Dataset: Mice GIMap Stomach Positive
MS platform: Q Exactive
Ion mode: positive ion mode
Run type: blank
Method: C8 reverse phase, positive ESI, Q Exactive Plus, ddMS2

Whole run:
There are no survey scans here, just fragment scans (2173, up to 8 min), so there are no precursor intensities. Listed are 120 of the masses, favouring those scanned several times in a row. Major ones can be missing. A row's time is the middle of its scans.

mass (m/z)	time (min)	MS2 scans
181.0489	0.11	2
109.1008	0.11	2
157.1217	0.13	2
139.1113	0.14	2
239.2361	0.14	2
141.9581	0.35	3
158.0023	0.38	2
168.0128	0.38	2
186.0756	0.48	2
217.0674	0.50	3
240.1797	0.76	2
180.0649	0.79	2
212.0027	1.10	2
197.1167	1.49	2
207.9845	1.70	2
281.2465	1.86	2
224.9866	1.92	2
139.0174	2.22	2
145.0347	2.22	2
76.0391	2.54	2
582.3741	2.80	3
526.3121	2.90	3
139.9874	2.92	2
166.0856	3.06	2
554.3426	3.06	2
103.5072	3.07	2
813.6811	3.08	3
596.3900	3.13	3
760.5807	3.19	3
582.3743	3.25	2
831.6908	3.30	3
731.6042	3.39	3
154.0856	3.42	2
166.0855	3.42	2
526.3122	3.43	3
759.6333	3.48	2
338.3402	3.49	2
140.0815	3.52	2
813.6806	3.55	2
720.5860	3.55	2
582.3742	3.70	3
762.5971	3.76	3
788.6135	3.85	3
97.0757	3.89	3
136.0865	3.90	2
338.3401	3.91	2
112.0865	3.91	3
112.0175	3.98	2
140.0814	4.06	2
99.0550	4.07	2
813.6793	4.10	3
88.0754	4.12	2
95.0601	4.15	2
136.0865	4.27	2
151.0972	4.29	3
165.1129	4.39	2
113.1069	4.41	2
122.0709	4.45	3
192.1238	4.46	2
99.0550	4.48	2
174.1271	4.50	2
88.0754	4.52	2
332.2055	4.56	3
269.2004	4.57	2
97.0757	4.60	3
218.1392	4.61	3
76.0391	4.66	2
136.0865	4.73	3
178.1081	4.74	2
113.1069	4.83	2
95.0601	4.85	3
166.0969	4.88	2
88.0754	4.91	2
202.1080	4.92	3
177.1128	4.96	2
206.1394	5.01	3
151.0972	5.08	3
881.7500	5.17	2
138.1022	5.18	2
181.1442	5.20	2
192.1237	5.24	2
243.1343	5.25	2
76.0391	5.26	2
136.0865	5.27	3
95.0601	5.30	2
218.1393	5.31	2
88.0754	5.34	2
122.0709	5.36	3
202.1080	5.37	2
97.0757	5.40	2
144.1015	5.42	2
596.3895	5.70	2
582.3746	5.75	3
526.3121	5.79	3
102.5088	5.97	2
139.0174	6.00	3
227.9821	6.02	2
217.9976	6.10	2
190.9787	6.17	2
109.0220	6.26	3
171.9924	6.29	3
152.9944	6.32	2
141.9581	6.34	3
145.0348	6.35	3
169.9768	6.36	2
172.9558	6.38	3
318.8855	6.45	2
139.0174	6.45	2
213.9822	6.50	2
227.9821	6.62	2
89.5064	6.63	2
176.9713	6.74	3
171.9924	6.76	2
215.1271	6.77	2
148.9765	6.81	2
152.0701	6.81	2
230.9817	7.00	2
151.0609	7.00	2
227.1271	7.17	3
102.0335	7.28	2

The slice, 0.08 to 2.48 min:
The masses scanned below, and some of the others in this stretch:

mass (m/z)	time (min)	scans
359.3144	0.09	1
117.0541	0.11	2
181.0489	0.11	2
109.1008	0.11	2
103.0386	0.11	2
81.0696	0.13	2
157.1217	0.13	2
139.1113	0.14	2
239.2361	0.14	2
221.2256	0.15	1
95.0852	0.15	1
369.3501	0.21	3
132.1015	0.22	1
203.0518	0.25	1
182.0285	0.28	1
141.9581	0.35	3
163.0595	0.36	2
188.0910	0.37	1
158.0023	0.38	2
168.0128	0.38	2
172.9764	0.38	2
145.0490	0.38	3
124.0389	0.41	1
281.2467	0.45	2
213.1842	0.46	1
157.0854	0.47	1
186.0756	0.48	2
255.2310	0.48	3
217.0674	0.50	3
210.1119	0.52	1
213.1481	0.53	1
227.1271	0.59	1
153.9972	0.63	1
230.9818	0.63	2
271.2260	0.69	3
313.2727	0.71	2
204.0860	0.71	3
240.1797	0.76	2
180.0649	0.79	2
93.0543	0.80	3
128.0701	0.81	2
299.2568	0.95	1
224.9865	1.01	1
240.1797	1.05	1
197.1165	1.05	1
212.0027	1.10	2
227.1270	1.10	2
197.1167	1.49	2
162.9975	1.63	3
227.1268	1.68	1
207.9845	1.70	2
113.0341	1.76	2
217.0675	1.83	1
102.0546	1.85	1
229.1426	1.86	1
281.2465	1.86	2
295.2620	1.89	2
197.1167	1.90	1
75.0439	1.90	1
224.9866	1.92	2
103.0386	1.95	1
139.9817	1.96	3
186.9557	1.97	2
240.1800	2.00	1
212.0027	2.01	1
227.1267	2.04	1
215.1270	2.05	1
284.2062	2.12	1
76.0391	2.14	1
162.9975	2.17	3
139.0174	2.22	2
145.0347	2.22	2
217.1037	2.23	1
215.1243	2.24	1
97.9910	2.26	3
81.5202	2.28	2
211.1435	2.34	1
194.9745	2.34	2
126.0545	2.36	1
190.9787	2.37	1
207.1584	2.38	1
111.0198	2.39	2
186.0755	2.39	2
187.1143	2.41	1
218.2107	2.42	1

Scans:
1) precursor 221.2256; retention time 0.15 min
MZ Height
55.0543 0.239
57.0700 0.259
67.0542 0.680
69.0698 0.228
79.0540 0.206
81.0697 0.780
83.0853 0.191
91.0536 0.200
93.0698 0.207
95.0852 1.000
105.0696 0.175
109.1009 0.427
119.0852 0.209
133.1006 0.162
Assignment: Composition C16H29+; not identified further.
Fragment ions:
- 109.1009 C8H13+
- 95.0852 C7H11+
- 93.0698 C7H9+
- 83.0853 C6H11+
- 81.0697 C6H9+
- 79.0540 C6H7+
- 69.0698 C5H9+
- 67.0542 C5H7+
- 57.0700 C4H9+
- 55.0543 C4H7+

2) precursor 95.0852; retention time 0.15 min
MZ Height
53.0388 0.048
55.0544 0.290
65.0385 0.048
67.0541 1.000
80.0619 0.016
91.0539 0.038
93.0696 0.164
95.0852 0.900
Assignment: Composition C7H11+; not identified further.
Fragment ions:
- 95.0852 precursor
- 67.0541 C5H7+
- 65.0385 C5H5+
- 55.0544 C4H7+
- 53.0388 C4H5+

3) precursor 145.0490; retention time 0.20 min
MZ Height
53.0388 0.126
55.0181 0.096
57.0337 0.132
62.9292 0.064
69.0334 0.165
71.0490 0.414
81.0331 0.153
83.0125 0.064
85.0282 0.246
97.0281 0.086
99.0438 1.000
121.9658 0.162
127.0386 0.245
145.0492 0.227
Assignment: Composition C6H9O4+; not identified further.
Fragment ions:
- 145.0492 precursor
- 127.0386 C6H7O3+
- 99.0438 C5H7O2+
- 97.0281 C5H5O2+
- 85.0282 C4H5O2+
- 83.0125 C4H3O2+
- 81.0331 C5H5O+
- 71.0490 C4H7O+
- 69.0334 C4H5O+
- 57.0337 C3H5O+
- 55.0181 C3H3O+
- 53.0388 C4H5+

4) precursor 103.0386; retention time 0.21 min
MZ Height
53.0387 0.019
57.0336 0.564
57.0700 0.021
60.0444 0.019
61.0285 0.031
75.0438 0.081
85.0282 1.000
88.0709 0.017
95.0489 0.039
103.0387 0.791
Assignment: Ion C4H7O3+, likely [M+H]+ of C4H6O3; structure open.
Fragment ions:
- 103.0387 precursor
- 85.0282 C4H5O2+
- 75.0438 C3H7O2+
- 57.0336 C3H5O+
Candidates for C4H6O3 [M+H]+, with the chance of each:
- 2-Oxobutyric acid, CCC(=O)C(=O)O 0.12
- 3-hydroxy-2-methoxyprop-2-enal, COC(C=O)=CO 0.10
- Methyl pyruvate, COC(=O)C(C)=O 0.05
- Acetoacetic acid, CC(=O)CC(=O)O 0.04
- other 0.69

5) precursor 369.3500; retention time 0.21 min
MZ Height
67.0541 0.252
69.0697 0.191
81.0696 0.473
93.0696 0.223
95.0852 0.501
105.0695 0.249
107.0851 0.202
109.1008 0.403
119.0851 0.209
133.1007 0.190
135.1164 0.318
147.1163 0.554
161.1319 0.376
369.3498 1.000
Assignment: Composition C27H45+; not identified further.
Fragment ions:
- 369.3498 precursor
- 161.1319 C12H17+
- 147.1163 C11H15+
- 135.1164 C10H15+
- 133.1007 C10H13+
- 119.0851 C9H11+
- 109.1008 C8H13+
- 107.0851 C8H11+
- 105.0695 C8H9+
- 95.0852 C7H11+
- 93.0696 C7H9+
- 81.0696 C6H9+
- 69.0697 C5H9+
- 67.0541 C5H7+

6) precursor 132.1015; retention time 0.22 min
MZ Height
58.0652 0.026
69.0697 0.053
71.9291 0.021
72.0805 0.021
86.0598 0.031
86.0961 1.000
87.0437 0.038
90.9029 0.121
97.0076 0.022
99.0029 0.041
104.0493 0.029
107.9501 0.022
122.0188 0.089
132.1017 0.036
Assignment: Ion C6H14NO2+, likely [M+H]+ of C6H13NO2; structure open. Class: Carboxylic acids and derivatives.
Fragment ions:
- 132.1017 precursor
- 86.0961 C5H12N+
- 69.0697 C5H9+
Candidates for C6H13NO2 [M+H]+, with the chance of each:
- Leucine, CC(C)CC(N)C(=O)O 0.30
- Isoleucine, CCC(C)C(N)C(=O)O 0.13
- Norleucine, CCCCC(N)C(=O)O 0.03
- other 0.54

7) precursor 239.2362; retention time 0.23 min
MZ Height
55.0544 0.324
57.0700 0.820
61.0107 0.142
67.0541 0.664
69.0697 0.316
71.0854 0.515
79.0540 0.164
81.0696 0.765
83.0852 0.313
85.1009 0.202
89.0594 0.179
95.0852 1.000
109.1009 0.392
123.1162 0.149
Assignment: Composition C16H31O+; not identified further.
Fragment ions:
- 123.1162 C9H15+
- 109.1009 C8H13+
- 95.0852 C7H11+
- 85.1009 C6H13+
- 83.0852 C6H11+
- 81.0696 C6H9+
- 79.0540 C6H7+
- 71.0854 C5H11+
- 69.0697 C5H9+
- 67.0541 C5H7+
- 57.0700 C4H9+
- 55.0544 C4H7+
Candidates for C16H30O [M+H]+, with the chance of each:
- hexadec-1-yn-3-ol, C#CC(O)CCCCCCCCCCCCC 0.08
- hexadec-1-en-5-one, C=CCCC(=O)CCCCCCCCCCC 0.04
- other 0.88

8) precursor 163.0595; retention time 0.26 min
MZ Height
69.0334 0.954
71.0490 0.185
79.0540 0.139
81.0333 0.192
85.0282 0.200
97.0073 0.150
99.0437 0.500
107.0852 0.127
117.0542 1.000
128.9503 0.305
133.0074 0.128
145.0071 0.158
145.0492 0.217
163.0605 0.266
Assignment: Composition C6H11O5+; not identified further.
Fragment ions:
- 163.0605 precursor
- 145.0492 C6H9O4+
- 117.0542 C5H9O3+
- 99.0437 C5H7O2+
- 85.0282 C4H5O2+
- 81.0333 C5H5O+
- 71.0490 C4H7O+
- 69.0334 C4H5O+

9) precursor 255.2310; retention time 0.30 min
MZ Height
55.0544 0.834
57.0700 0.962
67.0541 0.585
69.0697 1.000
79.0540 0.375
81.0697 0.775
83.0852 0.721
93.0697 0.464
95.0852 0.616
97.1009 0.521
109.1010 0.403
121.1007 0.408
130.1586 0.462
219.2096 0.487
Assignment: Composition C16H31O2+; not identified further.
Fragment ions:
- 219.2096 C16H27+
- 121.1007 C9H13+
- 109.1010 C8H13+
- 97.1009 C7H13+
- 95.0852 C7H11+
- 93.0697 C7H9+
- 83.0852 C6H11+
- 81.0697 C6H9+
- 79.0540 C6H7+
- 69.0697 C5H9+
- 67.0541 C5H7+
- 57.0700 C4H9+
- 55.0544 C4H7+

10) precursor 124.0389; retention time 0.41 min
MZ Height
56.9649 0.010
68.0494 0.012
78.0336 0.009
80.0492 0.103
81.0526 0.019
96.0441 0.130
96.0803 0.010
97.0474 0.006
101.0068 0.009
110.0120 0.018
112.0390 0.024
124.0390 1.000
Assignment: Composition C6H6NO2+; not identified further. Class: Pyridines and derivatives.
Fragment ions:
- 124.0390 precursor
- 96.0441 C5H6NO+
- 80.0492 C5H6N+
- 78.0336 C5H4N+
- 68.0494 C4H6N+

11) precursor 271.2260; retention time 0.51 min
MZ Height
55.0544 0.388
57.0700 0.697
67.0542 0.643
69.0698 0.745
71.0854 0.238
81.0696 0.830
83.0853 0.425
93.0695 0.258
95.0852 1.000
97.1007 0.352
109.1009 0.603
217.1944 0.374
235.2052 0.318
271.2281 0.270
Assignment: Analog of FA 18:2;O; mass difference -26.0157, -C2H2. Formula C16H30O3, [M+H]+. Most simply C2H2 fewer, position undetermined. Treat the relationship as a lead only.
Fragment ions:
- 271.2281 precursor
- 235.2052 C16H27O+
- 217.1944 C16H25+
- 109.1009 C8H13+
- 97.1007 C7H13+
- 95.0852 C7H11+
- 93.0695 C7H9+
- 83.0853 C6H11+
- 81.0696 C6H9+
- 71.0854 C5H11+
- 69.0698 C5H9+
- 67.0542 C5H7+
- 57.0700 C4H9+
- 55.0544 C4H7+

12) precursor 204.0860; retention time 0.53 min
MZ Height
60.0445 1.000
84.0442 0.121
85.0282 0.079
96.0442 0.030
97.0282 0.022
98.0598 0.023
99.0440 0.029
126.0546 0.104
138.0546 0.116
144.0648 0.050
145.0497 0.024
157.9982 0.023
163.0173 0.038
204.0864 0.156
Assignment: Composition C8H14NO5+; not identified further.
Fragment ions:
- 204.0864 precursor
- 144.0648 C6H10NO3+
- 138.0546 C7H8NO2+
- 126.0546 C6H8NO2+
- 85.0282 C4H5O2+
- 84.0442 C4H6NO+
- 60.0445 C2H6NO+

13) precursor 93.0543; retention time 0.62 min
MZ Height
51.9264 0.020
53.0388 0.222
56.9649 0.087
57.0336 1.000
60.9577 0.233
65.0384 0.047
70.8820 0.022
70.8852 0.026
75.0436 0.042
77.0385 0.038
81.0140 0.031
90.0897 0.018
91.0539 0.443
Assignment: Ion C3H9O3+, likely [M+H]+ of C3H8O3; structure open. Class: Organooxygen compounds.
Fragment ions:
- 75.0436 C3H7O2+
- 57.0336 C3H5O+
Candidates for C3H8O3 [M+H]+, with the chance of each:
- Glycerol, OCC(O)CO 0.62
- other 0.38

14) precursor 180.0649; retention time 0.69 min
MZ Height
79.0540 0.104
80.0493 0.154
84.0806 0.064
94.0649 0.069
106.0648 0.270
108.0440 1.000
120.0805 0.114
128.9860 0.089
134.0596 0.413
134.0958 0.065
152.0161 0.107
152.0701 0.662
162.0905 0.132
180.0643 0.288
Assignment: Composition C9H10NO3+; not identified further.
Fragment ions:
- 180.0643 precursor
- 152.0701 C8H10NO2+
- 134.0596 C8H8NO+
- 108.0440 C6H6NO+
- 106.0648 C7H8N+
- 94.0649 C6H8N+
- 80.0493 C5H6N+
- 79.0540 C6H7+
Candidates, with the chance of each:
- alapyridaine, CC(C(=O)[O-])[n+]1cc(O)ccc1CO as [M+H-H2O]+ 0.04
- 2-[2-formyl-5-(hydroxymethyl)pyrrol-1-yl]propanoic acid, CC(C(=O)O)n1c(C=O)ccc1CO as [M+H-H2O]+ (in silico) 0.04
- CC1C(=O)OCc2ccc(C=O)n21 as [M+H]+ 0.03
- other 0.89

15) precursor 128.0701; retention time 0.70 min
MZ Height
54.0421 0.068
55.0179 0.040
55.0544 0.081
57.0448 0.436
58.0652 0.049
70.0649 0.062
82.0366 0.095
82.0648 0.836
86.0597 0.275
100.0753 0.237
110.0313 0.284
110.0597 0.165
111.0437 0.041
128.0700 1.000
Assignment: Composition C6H10NO2+; not identified further.
Fragment ions:
- 128.0700 precursor
- 111.0437 C6H7O2+
- 110.0597 C6H8NO+
- 100.0753 C5H10NO+
- 86.0597 C4H8NO+
- 82.0648 C5H8N+
- 70.0649 C4H8N+
- 58.0652 C3H8N+
- 55.0544 C4H7+
- 55.0179 C3H3O+

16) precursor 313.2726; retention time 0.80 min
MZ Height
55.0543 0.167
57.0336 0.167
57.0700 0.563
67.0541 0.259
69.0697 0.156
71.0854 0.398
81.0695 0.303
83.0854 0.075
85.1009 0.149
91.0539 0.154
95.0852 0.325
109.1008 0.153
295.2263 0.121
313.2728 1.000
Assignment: Composition C19H37O3+; not identified further.
Fragment ions:
- 313.2728 precursor
- 109.1008 C8H13+
- 95.0852 C7H11+
- 91.0539 C7H7+
- 85.1009 C6H13+
- 83.0854 C6H11+
- 81.0695 C6H9+
- 71.0854 C5H11+
- 69.0697 C5H9+
- 67.0541 C5H7+
- 57.0700 C4H9+
- 57.0336 C3H5O+
- 55.0543 C4H7+

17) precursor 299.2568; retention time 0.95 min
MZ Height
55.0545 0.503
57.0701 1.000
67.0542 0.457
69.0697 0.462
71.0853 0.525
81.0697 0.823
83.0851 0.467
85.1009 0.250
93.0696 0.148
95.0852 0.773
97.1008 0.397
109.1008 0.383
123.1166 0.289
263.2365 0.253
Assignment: Composition C18H35O3+; not identified further. Class: Fatty Acyls.
Fragment ions:
- 263.2365 C18H31O+
- 123.1166 C9H15+
- 109.1008 C8H13+
- 97.1008 C7H13+
- 95.0852 C7H11+
- 93.0696 C7H9+
- 85.1009 C6H13+
- 83.0851 C6H11+
- 81.0697 C6H9+
- 71.0853 C5H11+
- 69.0697 C5H9+
- 67.0542 C5H7+
- 57.0701 C4H9+
- 55.0545 C4H7+

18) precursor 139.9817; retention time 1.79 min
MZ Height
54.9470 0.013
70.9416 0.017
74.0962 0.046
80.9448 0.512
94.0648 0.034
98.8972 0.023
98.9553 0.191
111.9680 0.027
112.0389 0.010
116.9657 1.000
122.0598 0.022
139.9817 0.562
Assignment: Likely inorganic or metal-containing ion.

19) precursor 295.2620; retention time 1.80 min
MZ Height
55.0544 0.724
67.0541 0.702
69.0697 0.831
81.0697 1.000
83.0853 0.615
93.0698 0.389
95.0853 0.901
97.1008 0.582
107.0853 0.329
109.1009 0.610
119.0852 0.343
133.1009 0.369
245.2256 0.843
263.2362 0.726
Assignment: Tentatively the lipid FA 18:1;O methyl ester (C19H36O3, [M+H-H2O]+).
Fragment ions:
- 263.2362 C18H31O+
- 245.2256 C18H29+
- 133.1009 C10H13+
- 119.0852 C9H11+
- 109.1009 C8H13+
- 107.0853 C8H11+
- 97.1008 C7H13+
- 95.0853 C7H11+
- 93.0698 C7H9+
- 83.0853 C6H11+
- 81.0697 C6H9+
- 69.0697 C5H9+
- 67.0541 C5H7+
- 55.0544 C4H7+

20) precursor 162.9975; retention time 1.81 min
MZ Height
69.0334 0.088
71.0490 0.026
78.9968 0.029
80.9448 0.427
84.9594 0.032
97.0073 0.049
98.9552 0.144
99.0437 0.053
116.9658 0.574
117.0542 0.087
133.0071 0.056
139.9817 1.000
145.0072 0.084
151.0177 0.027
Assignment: Likely inorganic or metal-containing ion. This scan alone may not settle the call.

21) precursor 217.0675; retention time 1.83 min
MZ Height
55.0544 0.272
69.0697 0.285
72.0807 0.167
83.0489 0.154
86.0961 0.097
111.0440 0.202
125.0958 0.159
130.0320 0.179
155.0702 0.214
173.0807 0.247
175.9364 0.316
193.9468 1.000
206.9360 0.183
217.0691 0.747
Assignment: Ion formula probably C7H14NaO6+. This spectrum alone may not be enough to confirm it.

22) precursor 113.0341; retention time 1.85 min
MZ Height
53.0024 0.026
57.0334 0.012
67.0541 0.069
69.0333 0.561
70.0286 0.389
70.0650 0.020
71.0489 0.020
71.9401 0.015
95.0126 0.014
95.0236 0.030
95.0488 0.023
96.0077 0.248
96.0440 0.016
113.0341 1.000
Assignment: Composition C4H5N2O2+; not identified further.
Fragment ions:
- 113.0341 precursor
- 96.0077 C4H2NO2+
- 95.0236 C4H3N2O+
- 70.0286 C3H4NO+
- 53.0024 C3HO+

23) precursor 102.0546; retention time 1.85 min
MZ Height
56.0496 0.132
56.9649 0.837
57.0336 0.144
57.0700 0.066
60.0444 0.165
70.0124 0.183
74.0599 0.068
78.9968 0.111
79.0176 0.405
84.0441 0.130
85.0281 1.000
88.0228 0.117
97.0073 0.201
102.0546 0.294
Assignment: Ion formula probably C4H8NO2+.

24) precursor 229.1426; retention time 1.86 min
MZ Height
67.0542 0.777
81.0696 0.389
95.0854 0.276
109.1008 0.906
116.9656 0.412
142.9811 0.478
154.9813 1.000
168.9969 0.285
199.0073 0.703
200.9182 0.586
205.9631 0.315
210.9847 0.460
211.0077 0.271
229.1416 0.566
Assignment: Composition C12H21O4+; not identified further. This ion alone may not settle the call. Some main peaks are unassigned, so the spectrum may be mixed.

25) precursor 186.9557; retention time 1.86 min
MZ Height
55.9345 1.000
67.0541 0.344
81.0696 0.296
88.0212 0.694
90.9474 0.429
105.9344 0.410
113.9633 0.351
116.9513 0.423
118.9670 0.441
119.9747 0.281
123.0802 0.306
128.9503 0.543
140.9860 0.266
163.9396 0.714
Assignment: Likely inorganic or metal-containing ion.

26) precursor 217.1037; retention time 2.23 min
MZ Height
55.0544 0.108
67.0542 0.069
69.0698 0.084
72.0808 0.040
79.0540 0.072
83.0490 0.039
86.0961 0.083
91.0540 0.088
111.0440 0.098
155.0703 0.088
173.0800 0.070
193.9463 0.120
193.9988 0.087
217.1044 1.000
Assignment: Fragments with one fitting formula: 91.0540 C7H7+, 79.0540 C6H7+, 67.0542 C5H7+, 55.0544 C4H7+. Often a marker: 91.0540 (benzyl or tropylium); isomers are possible. Formula: undetermined. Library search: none.

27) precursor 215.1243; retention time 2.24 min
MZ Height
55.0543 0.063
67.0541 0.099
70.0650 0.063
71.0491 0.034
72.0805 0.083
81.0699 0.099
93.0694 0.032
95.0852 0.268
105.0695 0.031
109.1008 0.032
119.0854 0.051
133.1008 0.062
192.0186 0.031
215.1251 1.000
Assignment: Formula: undetermined. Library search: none.

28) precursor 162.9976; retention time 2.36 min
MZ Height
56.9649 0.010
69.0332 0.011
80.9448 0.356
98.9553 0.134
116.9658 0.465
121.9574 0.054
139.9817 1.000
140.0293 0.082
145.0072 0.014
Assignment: Likely inorganic or metal-containing ion.

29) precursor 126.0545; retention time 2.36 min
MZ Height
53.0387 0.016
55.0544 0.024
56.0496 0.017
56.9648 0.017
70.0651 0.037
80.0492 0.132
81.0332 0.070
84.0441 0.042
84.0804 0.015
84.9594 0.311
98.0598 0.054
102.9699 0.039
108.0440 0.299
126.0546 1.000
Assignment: Ion C6H8NO2+, likely [M+H]+ of C6H7NO2; structure open.
Fragment ions:
- 126.0546 precursor
- 108.0440 C6H6NO+
- 98.0598 C5H8NO+
- 84.0441 C4H6NO+
- 81.0332 C5H5O+
- 80.0492 C5H6N+
- 70.0651 C4H8N+
- 56.0496 C3H6N+
- 55.0544 C4H7+
- 53.0387 C4H5+
Candidates for C6H7NO2 [M+H]+, with the chance of each:
- 4-aminobenzene-1,3-diol, Nc1ccc(O)cc1O 0.04
- 4-Aminocatechol, Nc1ccc(O)c(O)c1 0.04
- 3-aminobenzene-1,2-diol, Nc1cccc(O)c1O 0.04
- 2-aminobenzene-1,3-diol, Nc1c(O)cccc1O 0.04
- aminohydroquinone, Nc1cc(O)ccc1O 0.04
- other 0.80

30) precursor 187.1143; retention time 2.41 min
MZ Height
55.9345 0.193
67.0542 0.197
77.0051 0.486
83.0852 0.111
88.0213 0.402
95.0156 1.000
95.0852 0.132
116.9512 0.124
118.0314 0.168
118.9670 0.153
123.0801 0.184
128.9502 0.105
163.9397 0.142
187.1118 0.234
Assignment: Ion formula probably C10H19OS+. This spectrum alone may not be enough to confirm it. Some main peaks are unassigned, so the spectrum may be mixed.

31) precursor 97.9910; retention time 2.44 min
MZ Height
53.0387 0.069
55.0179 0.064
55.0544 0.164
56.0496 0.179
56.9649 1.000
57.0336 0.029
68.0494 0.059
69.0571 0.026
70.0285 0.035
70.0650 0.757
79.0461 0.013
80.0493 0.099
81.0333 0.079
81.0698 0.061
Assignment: Likely inorganic or metal-containing ion. This scan alone may not settle the call.

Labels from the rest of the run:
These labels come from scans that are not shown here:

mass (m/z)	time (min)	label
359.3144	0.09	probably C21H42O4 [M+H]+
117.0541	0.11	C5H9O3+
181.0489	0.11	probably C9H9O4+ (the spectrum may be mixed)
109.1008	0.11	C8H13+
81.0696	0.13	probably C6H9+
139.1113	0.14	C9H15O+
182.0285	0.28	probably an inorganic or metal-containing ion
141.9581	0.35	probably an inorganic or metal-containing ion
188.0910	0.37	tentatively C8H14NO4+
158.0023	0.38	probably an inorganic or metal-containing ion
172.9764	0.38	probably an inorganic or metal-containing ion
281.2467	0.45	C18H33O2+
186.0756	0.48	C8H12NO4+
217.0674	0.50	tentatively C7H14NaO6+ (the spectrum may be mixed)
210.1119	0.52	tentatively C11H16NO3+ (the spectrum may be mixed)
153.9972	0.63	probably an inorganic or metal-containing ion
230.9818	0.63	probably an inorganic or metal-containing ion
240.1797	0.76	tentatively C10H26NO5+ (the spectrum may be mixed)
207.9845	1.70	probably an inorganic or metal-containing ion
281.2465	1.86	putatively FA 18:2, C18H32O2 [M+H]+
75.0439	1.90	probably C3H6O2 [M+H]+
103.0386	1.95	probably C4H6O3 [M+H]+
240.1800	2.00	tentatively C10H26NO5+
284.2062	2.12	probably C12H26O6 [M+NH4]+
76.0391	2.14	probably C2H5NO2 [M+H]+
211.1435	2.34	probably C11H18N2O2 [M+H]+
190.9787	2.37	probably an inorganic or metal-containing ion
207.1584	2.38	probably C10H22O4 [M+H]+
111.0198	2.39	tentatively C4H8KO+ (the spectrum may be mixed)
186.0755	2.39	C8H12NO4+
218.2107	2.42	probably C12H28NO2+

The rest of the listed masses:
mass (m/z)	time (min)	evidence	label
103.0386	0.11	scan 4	probably C4H6O3 [M+H]+
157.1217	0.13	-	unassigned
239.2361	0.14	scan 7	C16H31O+
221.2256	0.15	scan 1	C16H29+
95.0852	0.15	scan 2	C7H11+
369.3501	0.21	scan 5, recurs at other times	C27H45+ (perhaps background, or a peak's tail)
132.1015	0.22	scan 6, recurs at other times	probably C6H13NO2 [M+H]+ (perhaps background, or a peak's tail)
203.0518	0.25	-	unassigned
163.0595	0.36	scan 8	C6H11O5+
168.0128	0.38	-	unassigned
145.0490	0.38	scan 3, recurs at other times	C6H9O4+ (perhaps background, or a peak's tail)
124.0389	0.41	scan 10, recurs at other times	C6H6NO2+ (perhaps background, or a peak's tail)
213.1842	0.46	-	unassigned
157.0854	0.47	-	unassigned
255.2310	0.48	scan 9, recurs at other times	C16H31O2+ (perhaps background, or a peak's tail)
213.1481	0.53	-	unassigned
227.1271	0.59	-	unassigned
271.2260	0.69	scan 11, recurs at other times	probably C16H30O3 [M+H]+ (perhaps background, or a peak's tail)
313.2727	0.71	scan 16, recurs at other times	C19H37O3+ (perhaps background, or a peak's tail)
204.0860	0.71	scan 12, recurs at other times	C8H14NO5+ (perhaps background, or a peak's tail)
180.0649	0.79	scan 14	C9H10NO3+
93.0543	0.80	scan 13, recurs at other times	probably C3H8O3 [M+H]+ (perhaps background, or a peak's tail)
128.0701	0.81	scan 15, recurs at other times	C6H10NO2+ (perhaps background, or a peak's tail)
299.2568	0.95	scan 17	C18H35O3+
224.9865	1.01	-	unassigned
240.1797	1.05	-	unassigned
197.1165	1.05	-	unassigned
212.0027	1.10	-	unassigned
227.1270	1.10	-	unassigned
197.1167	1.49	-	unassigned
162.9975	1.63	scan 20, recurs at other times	probably an inorganic or metal-containing ion (perhaps background, or a peak's tail)
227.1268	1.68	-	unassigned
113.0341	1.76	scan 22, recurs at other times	C4H5N2O2+ (perhaps background, or a peak's tail)
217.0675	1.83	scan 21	tentatively C7H14NaO6+
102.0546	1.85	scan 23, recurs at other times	tentatively C4H8NO2+ (perhaps background, or a peak's tail)
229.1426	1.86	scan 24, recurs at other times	probably C12H21O4+ (the spectrum may be mixed) (perhaps background, or a peak's tail)
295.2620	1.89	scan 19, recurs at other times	tentatively FA 18:1;O methyl ester, C19H36O3 [M+H-H2O]+ (perhaps background, or a peak's tail)
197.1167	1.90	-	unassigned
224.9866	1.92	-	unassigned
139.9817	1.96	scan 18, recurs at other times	probably an inorganic or metal-containing ion (perhaps background, or a peak's tail)
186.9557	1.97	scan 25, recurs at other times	probably an inorganic or metal-containing ion (perhaps background, or a peak's tail)
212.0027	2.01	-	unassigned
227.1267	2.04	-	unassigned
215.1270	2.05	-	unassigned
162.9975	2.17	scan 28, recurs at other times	probably an inorganic or metal-containing ion (perhaps background, or a peak's tail)
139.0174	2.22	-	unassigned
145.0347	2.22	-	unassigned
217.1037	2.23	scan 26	unassigned
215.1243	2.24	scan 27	unassigned
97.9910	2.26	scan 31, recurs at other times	probably an inorganic or metal-containing ion (perhaps background, or a peak's tail)
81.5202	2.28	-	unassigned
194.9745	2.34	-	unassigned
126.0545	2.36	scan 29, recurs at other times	probably C6H7NO2 [M+H]+ (perhaps background, or a peak's tail)
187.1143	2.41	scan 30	tentatively C10H19OS+ (the spectrum may be mixed)